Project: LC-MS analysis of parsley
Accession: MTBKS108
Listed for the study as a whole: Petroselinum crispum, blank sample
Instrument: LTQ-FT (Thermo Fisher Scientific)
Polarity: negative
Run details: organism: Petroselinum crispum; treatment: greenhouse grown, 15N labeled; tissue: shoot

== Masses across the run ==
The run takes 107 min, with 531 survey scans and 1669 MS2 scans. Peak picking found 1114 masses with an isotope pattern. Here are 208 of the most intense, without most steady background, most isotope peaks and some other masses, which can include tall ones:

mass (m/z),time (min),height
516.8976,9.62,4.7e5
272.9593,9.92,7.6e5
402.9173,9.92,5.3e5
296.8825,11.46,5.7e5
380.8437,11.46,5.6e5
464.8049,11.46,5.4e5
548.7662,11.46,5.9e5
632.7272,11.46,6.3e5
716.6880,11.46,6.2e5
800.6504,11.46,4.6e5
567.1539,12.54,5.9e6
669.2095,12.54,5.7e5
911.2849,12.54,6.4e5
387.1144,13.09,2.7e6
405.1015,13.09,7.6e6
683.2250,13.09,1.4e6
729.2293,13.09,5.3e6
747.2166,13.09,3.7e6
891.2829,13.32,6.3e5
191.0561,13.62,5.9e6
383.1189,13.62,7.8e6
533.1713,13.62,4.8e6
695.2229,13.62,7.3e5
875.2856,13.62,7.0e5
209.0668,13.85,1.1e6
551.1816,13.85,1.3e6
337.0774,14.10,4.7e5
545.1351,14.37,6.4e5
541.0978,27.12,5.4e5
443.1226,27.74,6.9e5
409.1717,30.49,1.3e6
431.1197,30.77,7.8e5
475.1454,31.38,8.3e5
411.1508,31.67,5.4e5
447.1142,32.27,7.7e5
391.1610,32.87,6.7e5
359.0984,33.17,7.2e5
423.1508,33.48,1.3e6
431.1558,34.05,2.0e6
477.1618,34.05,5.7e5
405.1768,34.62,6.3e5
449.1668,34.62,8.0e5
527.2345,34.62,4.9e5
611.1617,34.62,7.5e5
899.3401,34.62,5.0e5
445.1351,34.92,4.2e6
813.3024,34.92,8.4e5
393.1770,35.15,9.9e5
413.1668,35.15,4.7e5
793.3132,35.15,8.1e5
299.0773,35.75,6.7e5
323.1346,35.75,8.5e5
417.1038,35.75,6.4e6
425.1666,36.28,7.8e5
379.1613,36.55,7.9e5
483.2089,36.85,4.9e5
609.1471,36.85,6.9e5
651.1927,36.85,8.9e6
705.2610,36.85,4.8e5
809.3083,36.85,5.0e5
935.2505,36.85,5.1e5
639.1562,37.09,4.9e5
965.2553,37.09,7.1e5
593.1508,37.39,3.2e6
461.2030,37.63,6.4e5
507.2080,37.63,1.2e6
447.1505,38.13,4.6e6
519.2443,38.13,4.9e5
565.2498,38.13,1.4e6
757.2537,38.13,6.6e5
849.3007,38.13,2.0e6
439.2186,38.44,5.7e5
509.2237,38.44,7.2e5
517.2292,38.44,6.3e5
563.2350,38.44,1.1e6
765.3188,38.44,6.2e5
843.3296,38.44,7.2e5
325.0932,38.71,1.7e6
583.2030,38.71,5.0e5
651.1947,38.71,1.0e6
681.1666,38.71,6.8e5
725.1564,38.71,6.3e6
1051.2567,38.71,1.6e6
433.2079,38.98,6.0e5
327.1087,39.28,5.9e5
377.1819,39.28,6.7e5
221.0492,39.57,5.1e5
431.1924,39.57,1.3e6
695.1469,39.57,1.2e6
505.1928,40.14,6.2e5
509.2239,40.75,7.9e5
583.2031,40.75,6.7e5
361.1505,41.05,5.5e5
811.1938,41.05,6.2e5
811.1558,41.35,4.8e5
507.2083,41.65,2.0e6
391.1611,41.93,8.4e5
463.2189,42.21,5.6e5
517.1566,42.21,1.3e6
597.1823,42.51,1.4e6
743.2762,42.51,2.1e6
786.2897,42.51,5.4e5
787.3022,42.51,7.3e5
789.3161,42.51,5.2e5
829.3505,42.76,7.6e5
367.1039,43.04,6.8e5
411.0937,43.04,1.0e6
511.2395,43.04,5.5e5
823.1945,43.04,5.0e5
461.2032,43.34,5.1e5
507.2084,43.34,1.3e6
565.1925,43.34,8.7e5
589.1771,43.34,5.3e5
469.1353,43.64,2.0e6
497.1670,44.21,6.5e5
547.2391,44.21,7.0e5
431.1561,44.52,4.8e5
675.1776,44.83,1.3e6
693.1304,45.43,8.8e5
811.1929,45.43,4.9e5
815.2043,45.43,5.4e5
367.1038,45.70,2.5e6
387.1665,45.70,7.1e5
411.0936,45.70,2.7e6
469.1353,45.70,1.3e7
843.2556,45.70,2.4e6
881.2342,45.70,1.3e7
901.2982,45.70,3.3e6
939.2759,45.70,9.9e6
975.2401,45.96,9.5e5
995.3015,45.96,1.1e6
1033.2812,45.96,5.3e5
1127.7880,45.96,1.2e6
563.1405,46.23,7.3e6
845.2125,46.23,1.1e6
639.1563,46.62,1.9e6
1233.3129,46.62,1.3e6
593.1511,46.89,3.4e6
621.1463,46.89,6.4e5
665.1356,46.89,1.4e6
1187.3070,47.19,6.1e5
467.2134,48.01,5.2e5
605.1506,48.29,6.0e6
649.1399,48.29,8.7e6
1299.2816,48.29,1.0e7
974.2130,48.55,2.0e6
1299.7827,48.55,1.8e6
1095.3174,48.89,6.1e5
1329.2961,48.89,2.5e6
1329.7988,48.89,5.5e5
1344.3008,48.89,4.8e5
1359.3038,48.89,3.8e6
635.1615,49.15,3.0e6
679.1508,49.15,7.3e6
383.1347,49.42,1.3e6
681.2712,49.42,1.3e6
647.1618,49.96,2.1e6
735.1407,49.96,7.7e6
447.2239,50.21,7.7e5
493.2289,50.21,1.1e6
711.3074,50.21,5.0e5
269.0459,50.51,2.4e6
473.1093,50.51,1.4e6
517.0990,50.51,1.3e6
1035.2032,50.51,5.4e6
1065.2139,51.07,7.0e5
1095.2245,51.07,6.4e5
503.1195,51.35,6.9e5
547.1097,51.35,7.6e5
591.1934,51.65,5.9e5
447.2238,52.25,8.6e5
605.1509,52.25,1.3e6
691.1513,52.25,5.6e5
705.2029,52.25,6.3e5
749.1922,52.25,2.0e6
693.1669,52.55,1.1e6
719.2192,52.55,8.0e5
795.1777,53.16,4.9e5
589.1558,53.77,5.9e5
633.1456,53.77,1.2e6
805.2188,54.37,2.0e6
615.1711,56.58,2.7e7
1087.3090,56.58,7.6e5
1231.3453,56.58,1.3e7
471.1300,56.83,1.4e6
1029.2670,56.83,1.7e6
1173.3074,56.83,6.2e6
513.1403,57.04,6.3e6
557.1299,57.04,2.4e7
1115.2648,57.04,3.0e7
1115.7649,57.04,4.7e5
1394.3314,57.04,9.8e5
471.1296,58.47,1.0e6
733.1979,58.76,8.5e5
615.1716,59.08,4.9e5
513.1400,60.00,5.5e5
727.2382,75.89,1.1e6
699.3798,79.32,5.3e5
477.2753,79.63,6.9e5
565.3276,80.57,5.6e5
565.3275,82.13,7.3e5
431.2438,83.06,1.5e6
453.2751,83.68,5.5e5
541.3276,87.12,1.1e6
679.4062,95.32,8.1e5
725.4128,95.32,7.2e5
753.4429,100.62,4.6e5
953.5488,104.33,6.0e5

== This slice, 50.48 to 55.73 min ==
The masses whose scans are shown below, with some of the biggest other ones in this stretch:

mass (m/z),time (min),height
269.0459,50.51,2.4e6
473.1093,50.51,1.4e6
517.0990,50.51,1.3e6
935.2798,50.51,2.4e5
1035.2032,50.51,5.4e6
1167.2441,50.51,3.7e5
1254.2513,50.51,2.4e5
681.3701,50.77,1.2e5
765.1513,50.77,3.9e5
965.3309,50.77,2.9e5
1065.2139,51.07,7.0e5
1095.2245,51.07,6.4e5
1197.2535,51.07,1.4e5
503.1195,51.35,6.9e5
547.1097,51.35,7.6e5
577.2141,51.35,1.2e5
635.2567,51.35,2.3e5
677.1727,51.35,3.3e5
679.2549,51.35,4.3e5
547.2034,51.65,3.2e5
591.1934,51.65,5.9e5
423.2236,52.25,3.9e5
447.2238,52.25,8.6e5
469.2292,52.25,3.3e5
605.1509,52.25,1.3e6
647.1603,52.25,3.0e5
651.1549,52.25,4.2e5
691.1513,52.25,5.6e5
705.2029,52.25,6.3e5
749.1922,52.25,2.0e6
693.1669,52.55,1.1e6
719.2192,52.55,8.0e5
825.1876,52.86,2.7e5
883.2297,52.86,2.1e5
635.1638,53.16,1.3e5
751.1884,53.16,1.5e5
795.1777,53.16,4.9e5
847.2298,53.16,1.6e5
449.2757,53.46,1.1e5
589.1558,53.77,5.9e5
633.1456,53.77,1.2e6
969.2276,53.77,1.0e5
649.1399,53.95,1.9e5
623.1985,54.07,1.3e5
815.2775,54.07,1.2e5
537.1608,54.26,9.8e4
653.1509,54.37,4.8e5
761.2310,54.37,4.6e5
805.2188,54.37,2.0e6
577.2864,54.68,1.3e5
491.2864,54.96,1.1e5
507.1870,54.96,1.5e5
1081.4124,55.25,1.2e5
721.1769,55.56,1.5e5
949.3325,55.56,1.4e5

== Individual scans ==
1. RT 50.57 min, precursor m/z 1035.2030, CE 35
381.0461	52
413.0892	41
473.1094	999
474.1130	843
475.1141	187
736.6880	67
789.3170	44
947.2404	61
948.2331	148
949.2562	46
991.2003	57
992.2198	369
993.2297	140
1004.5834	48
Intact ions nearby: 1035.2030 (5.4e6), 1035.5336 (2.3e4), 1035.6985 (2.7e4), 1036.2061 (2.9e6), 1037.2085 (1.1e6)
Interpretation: Ion formula probably C48H43O26-. This scan alone may not settle the call.
Peak assignments:
381.0461: C16H13O11-
413.0892: C21H17O9-
473.1094: C23H21O11-
474.1130: C30H18O6-•

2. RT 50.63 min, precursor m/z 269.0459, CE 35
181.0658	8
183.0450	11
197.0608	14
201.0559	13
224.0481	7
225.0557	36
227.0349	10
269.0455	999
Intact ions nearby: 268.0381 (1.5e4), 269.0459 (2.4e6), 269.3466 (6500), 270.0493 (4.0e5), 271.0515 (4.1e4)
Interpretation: Composition C15H9O5-; not identified further.
Peak assignments:
181.0658: C13H9O- (loss of C2O4)
183.0450: C12H7O2- (loss of C3H2O3)
197.0608: C13H9O2- (loss of C2O3)
224.0481: C14H8O3-•
225.0557: C14H9O3- (loss of CO2)
227.0349: C13H7O4- (loss of C2H2O)
269.0455: C15H9O5- precursor

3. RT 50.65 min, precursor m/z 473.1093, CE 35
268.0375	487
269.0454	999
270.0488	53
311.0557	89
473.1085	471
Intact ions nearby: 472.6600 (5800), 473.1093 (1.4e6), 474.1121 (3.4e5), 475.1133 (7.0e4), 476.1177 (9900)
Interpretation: Likely formula C23H22O11 ([M-H]-, ion C23H21O11-).
Peak assignments:
268.0375: C15H8O5-•
269.0454: C15H9O5-
311.0557: C17H11O6-
473.1085: C23H21O11- precursor

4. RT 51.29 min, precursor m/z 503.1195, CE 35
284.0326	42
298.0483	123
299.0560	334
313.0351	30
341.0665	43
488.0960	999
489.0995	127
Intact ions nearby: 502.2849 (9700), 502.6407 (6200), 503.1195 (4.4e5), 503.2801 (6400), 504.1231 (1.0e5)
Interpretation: Likely formula C24H24O12 ([M-H]-, ion C24H23O12-).
Peak assignments:
298.0483: C16H10O6-•
299.0560: C16H11O6-
341.0665: C18H13O7-
488.0960: C23H20O12-•

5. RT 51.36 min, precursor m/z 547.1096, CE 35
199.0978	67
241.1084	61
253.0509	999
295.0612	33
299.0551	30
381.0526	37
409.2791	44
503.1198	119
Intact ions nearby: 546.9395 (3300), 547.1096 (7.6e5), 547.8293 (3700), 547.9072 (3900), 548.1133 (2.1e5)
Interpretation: Composition C25H23O14-; not identified further.
Peak assignments:
199.0978: C10H15O4-
253.0509: C15H9O4-
503.1198: C24H23O12- (loss of CO2)

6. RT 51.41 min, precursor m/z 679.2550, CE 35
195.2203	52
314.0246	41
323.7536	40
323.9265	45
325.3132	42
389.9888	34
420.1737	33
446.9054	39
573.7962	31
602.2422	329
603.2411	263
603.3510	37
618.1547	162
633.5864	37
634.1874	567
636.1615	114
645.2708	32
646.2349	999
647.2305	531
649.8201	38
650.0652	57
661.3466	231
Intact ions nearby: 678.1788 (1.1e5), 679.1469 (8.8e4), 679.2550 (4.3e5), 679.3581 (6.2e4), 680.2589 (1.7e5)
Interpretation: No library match. Formula candidates: C28H43N2O17-, score 0.09. Precursor loses CH4O to 647.2305.

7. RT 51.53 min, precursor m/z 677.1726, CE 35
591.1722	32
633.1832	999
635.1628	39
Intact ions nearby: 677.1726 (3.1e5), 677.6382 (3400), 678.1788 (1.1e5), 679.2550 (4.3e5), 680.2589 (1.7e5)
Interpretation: Ion formula probably C31H33O17-.
Peak assignments:
633.1832: C30H33O15- (loss of CO2)

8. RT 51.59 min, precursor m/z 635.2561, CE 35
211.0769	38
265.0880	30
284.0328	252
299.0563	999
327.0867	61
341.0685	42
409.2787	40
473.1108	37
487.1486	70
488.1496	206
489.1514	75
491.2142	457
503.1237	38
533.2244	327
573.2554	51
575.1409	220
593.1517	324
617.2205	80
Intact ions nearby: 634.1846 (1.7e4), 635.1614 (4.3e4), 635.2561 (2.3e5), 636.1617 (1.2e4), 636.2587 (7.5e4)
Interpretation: Ion formula probably C28H43O16-.
Peak assignments:
284.0328: C15H8O6-•
299.0563: C16H11O6-
327.0867: C18H15O6-
491.2142: C22H35O12-
533.2244: C24H37O13-
573.2554: C27H41O13- (loss of CH2O3)

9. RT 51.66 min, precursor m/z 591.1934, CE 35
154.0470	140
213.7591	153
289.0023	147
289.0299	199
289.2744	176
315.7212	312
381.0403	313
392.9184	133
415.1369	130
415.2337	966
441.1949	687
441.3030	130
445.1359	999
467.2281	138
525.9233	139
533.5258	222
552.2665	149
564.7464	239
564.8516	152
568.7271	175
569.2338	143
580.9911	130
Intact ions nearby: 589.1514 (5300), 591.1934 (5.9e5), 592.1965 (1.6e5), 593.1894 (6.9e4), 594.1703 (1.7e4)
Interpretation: Ion formula probably C25H35O16-. Much of the strong signal is not assigned to this ion.

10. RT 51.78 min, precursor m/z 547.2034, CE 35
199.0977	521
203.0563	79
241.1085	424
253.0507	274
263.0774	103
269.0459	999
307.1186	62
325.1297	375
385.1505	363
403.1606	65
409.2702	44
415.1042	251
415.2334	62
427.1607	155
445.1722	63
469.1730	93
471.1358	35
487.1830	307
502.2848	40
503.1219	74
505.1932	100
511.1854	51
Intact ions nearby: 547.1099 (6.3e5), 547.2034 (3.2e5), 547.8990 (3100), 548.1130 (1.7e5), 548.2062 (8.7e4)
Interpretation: Composition C24H35O14-; not identified further.
Peak assignments:
199.0977: C10H15O4-
203.0563: C8H11O6-
241.1085: C12H17O5-
253.0507: C15H9O4-
263.0774: C10H15O8-
269.0459: C15H9O5-
307.1186: C16H19O6-
325.1297: C16H21O7-
385.1505: C18H25O9-
403.1606: C18H27O10-
415.1042: C21H19O9-
415.2334: C21H35O8-
427.1607: C20H27O10-
445.1722: C20H29O11-
469.1730: C22H29O11- (loss of C2H6O3)
487.1830: C22H31O12- (loss of C2H4O2)
505.1932: C22H33O13- (loss of C2H2O)

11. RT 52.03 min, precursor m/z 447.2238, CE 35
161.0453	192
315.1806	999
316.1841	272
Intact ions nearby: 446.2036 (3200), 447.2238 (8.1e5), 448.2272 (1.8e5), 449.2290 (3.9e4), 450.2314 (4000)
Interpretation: Likely formula C21H36O10 ([M-H]-, ion C21H35O10-).
Candidates for C21H36O10 [M-H]-, with the chance of each:
CC1(C)C2CCC1(C)C(OC1OC(COC3OCC(O)(CO)C3O)C(O)C(O)C1O)C2 6%
CC1(C)C2CCC(COC3OC(COC4OCC(O)(CO)C4O)C(O)C(O)C3O)C1C2 5%
Linalyl beta-vicianoside, C=CC(C)(CCC=C(C)C)OC1OC(COC2OCC(O)C(O)C2O)C(O)C(O)C1O 4%
not listed 85%
Peak assignments:
161.0453: C6H9O5-
315.1806: C16H27O6-

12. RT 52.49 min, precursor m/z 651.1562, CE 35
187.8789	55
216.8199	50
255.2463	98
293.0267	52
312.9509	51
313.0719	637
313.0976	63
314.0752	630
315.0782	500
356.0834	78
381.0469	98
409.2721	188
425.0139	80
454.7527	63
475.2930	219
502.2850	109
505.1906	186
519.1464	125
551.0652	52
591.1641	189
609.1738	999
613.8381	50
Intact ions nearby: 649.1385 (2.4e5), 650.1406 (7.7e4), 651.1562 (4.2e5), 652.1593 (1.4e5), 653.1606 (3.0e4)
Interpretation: Ion formula probably C29H31O17-. Much of the strong signal is not assigned to this ion.

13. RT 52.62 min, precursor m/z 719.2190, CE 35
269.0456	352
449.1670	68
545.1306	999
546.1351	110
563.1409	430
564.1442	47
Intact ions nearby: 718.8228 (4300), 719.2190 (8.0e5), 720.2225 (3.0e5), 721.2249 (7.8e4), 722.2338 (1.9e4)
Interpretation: Likely formula C34H40O17 ([M-H]-, ion C34H39O17-).
Peak assignments:
269.0456: C15H9O5-
449.1670: C19H29O12-
545.1306: C26H25O13-
563.1409: C26H27O14-

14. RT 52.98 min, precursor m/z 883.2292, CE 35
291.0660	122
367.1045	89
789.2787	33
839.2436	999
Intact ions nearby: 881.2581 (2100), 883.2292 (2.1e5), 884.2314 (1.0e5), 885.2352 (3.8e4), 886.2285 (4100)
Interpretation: Ion formula probably C42H43O21-.
Peak assignments:
291.0660: C18H11O4-
367.1045: C17H19O9-
839.2436: C41H43O19- (loss of CO2)

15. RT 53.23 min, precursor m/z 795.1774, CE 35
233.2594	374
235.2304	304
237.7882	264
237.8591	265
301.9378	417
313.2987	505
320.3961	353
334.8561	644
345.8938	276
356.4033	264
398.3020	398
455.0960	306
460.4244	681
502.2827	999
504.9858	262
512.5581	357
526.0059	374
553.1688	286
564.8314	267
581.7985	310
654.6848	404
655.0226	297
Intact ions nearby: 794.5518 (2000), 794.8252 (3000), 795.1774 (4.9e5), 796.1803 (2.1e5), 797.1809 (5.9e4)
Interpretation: Ion formula probably C38H35O19-. This scan alone may not settle the call. Much of the strong signal is not assigned to this ion.

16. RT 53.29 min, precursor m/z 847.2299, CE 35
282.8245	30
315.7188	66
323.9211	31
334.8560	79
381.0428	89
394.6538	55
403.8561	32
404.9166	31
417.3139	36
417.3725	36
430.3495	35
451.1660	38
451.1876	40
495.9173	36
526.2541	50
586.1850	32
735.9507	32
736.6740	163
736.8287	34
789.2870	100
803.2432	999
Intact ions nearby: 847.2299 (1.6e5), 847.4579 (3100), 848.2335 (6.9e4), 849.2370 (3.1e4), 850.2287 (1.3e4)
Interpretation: Ion formula probably C39H43O21-.
Peak assignments:
803.2432: C38H43O19- (loss of CO2)

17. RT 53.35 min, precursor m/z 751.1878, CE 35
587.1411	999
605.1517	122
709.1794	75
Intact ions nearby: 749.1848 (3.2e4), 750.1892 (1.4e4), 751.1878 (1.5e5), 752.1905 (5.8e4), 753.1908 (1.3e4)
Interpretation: Likely formula C37H36O17 ([M-H]-, ion C37H35O17-).
Peak assignments:
587.1411: C28H27O14-
605.1517: C28H29O15-
709.1794: C35H33O16- (loss of C2H2O)

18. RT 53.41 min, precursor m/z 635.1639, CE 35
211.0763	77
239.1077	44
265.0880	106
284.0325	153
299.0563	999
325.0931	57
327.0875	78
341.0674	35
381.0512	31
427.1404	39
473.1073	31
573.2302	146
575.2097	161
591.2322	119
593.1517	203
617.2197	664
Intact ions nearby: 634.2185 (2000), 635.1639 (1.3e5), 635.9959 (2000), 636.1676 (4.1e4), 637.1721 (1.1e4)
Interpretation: Ion formula probably C29H31O16-. This ion alone may not settle the call.
Peak assignments:
211.0763: C14H11O2-
239.1077: C16H15O2-
265.0880: C17H13O3-
284.0325: C15H8O6-•
299.0563: C16H11O6-
325.0931: C15H17O8-
327.0875: C18H15O6-
593.1517: C27H29O15- (loss of C2H2O)

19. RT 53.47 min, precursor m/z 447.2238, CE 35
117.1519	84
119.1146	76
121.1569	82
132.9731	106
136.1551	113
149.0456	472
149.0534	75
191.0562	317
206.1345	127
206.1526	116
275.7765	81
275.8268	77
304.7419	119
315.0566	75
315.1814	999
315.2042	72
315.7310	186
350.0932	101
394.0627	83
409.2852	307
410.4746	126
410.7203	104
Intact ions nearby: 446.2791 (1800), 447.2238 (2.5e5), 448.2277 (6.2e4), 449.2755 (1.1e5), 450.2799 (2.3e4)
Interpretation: Ion formula probably C21H35O10-.
Candidates for C21H36O10 [M-H]-, with the chance of each:
CC1(C)C2CCC1(C)C(OC1OC(COC3OCC(O)(CO)C3O)C(O)C(O)C1O)C2 30%
Linalyl beta-vicianoside, C=CC(C)(CCC=C(C)C)OC1OC(COC2OCC(O)C(O)C2O)C(O)C(O)C1O 9%
CC1(C)C2CCC(COC3OC(COC4OCC(O)(CO)C4O)C(O)C(O)C3O)C1C2 5%
not listed 56%
Peak assignments:
149.0456: C5H9O5-
191.0562: C7H11O6-
315.1814: C16H27O6-

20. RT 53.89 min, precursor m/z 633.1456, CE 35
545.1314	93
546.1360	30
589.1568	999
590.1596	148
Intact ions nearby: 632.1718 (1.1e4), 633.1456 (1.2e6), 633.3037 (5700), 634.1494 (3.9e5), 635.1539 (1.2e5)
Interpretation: Ion formula probably C29H29O16-.
Peak assignments:
545.1314: C26H25O13- (loss of C3H4O3)
589.1568: C28H29O14- (loss of CO2)

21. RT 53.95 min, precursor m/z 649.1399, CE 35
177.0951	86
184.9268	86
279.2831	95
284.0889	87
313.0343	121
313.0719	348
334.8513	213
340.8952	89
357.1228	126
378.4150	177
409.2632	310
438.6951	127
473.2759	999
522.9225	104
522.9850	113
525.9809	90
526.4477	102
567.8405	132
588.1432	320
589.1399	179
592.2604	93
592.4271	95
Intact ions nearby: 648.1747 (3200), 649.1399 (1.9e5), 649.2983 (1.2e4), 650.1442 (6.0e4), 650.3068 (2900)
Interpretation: Ion formula probably C29H29O17-. Much of the strong signal is not assigned to this ion.

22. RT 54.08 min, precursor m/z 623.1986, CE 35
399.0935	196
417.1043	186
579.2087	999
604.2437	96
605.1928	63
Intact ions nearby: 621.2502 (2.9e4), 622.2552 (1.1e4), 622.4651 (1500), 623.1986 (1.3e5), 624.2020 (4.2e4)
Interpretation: Ion formula probably C29H35O15-.
Peak assignments:
399.0935: C17H19O11-
417.1043: C17H21O12-
579.2087: C28H35O13- (loss of CO2)

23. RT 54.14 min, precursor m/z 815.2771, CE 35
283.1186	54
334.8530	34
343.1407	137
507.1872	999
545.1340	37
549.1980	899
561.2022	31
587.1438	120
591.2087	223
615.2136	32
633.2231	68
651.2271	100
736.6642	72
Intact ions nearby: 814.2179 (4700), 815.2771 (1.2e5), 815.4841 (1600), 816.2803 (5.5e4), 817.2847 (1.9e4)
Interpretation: Ion formula probably C40H47O18-.
Peak assignments:
283.1186: C14H19O6-
343.1407: C16H23O8-
507.1872: C25H31O11-
549.1980: C27H33O12-
591.2087: C29H35O13-
651.2271: C31H39O15-

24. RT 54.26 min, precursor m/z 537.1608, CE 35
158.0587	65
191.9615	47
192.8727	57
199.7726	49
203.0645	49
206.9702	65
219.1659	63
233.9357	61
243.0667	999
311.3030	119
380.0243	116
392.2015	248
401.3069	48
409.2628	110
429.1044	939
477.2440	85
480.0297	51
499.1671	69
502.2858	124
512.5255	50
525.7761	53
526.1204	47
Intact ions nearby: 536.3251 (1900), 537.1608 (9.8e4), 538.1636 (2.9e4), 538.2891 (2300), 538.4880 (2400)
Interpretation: Ion formula probably C25H29O13-.
Candidates for C25H30O13 [M-H]-, with the chance of each:
O=C(OCc1ccccc1)c1c(O)cccc1OC1OC(CO)C(O)C(O)C1OC1OCC(O)(CO)C1O 10%
O=C(OCc1ccccc1)c1ccc(OC2OC(COC3OCC(O)C(O)C3O)C(O)C(O)C2O)cc1O 6%
not listed 84%
Peak assignments:
243.0667: C14H11O4-
429.1044: C18H21O12-

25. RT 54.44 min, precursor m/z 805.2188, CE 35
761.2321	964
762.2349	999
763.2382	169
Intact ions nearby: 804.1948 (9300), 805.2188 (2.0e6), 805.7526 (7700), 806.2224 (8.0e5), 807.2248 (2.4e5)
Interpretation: Ion formula probably C37H41O20-. Much of the strong signal is not assigned to this ion.

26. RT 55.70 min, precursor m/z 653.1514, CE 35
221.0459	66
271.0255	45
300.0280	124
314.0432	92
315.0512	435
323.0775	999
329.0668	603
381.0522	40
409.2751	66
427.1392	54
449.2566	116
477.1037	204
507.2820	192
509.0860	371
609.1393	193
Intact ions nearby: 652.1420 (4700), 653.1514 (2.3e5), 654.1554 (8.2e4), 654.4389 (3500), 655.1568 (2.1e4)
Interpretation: Composition C32H29O15-; not identified further. Likely class: Flavonoids.
Peak assignments:
221.0459: C11H9O5-
300.0280: C15H8O7-•
315.0512: C16H11O7-
323.0775: C15H15O8-
329.0668: C17H13O7-
427.1392: C23H23O8-
477.1037: C22H21O12-
509.0860: C29H17O9-

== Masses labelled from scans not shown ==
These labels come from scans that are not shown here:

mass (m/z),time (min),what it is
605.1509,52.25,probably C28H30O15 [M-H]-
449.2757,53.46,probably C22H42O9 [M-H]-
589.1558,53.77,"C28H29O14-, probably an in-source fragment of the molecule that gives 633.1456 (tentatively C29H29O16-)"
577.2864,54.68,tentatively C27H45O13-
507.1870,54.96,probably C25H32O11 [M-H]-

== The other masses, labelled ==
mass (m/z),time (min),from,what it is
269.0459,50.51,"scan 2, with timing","C15H9O5-, probably an in-source fragment of the molecule that gives 473.1093 (C23H22O11)"
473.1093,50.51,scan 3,probably C23H22O11 [M-H]-
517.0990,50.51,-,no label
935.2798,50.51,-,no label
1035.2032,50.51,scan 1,tentatively C48H43O26-
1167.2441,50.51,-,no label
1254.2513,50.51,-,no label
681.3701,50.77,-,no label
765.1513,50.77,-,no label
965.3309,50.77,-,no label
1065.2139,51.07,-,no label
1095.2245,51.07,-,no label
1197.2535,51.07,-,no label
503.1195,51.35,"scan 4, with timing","C24H23O12-, probably an in-source fragment of the molecule that gives 547.1097 (C25H23O14-)"
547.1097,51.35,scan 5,C25H23O14-
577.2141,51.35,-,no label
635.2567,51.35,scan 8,tentatively C28H43O16-
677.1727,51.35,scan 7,tentatively C31H33O17-
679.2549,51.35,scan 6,no label
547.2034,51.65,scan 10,C24H35O14-
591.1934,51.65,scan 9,tentatively C25H35O16- (the spectrum may be mixed)
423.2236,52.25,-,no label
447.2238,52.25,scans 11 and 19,probably C21H36O10 [M-H]-
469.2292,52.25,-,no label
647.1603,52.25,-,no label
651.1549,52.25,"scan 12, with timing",probably [M+HCOO]- of the molecule that gives 605.1509 (C28H30O15)
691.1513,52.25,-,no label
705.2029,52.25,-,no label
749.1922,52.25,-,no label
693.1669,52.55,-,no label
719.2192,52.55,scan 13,probably C34H40O17 [M-H]-
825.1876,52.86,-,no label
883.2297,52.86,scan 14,tentatively C42H43O21-
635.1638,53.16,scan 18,tentatively C29H31O16-
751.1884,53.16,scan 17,probably C37H36O17 [M-H]-
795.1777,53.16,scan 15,tentatively C38H35O19- (the spectrum may be mixed)
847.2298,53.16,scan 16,tentatively C39H43O21-
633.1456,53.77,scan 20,tentatively C29H29O16-
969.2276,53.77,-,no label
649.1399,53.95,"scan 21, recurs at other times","tentatively C29H29O17- (the spectrum may be mixed) (perhaps background, or a peak's tail)"
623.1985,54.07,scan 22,tentatively C29H35O15-
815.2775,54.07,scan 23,tentatively C40H47O18-
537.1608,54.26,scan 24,tentatively C25H29O13-
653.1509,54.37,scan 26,C32H29O15-
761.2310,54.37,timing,probably an in-source fragment of the molecule that gives 805.2188 (tentatively C37H41O20-)
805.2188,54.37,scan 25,tentatively C37H41O20- (the spectrum may be mixed)
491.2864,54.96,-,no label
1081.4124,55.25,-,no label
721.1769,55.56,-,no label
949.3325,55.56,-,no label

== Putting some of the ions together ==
- At 50.51 min, 2 masses probably come from one molecule, C23H22O11: 473.1093 [M-H]- and 269.0459 fragment.
- At 52.25 min, 2 masses probably come from one molecule, C28H30O15: 605.1509 [M-H]- and 651.1549 [M+HCOO]-.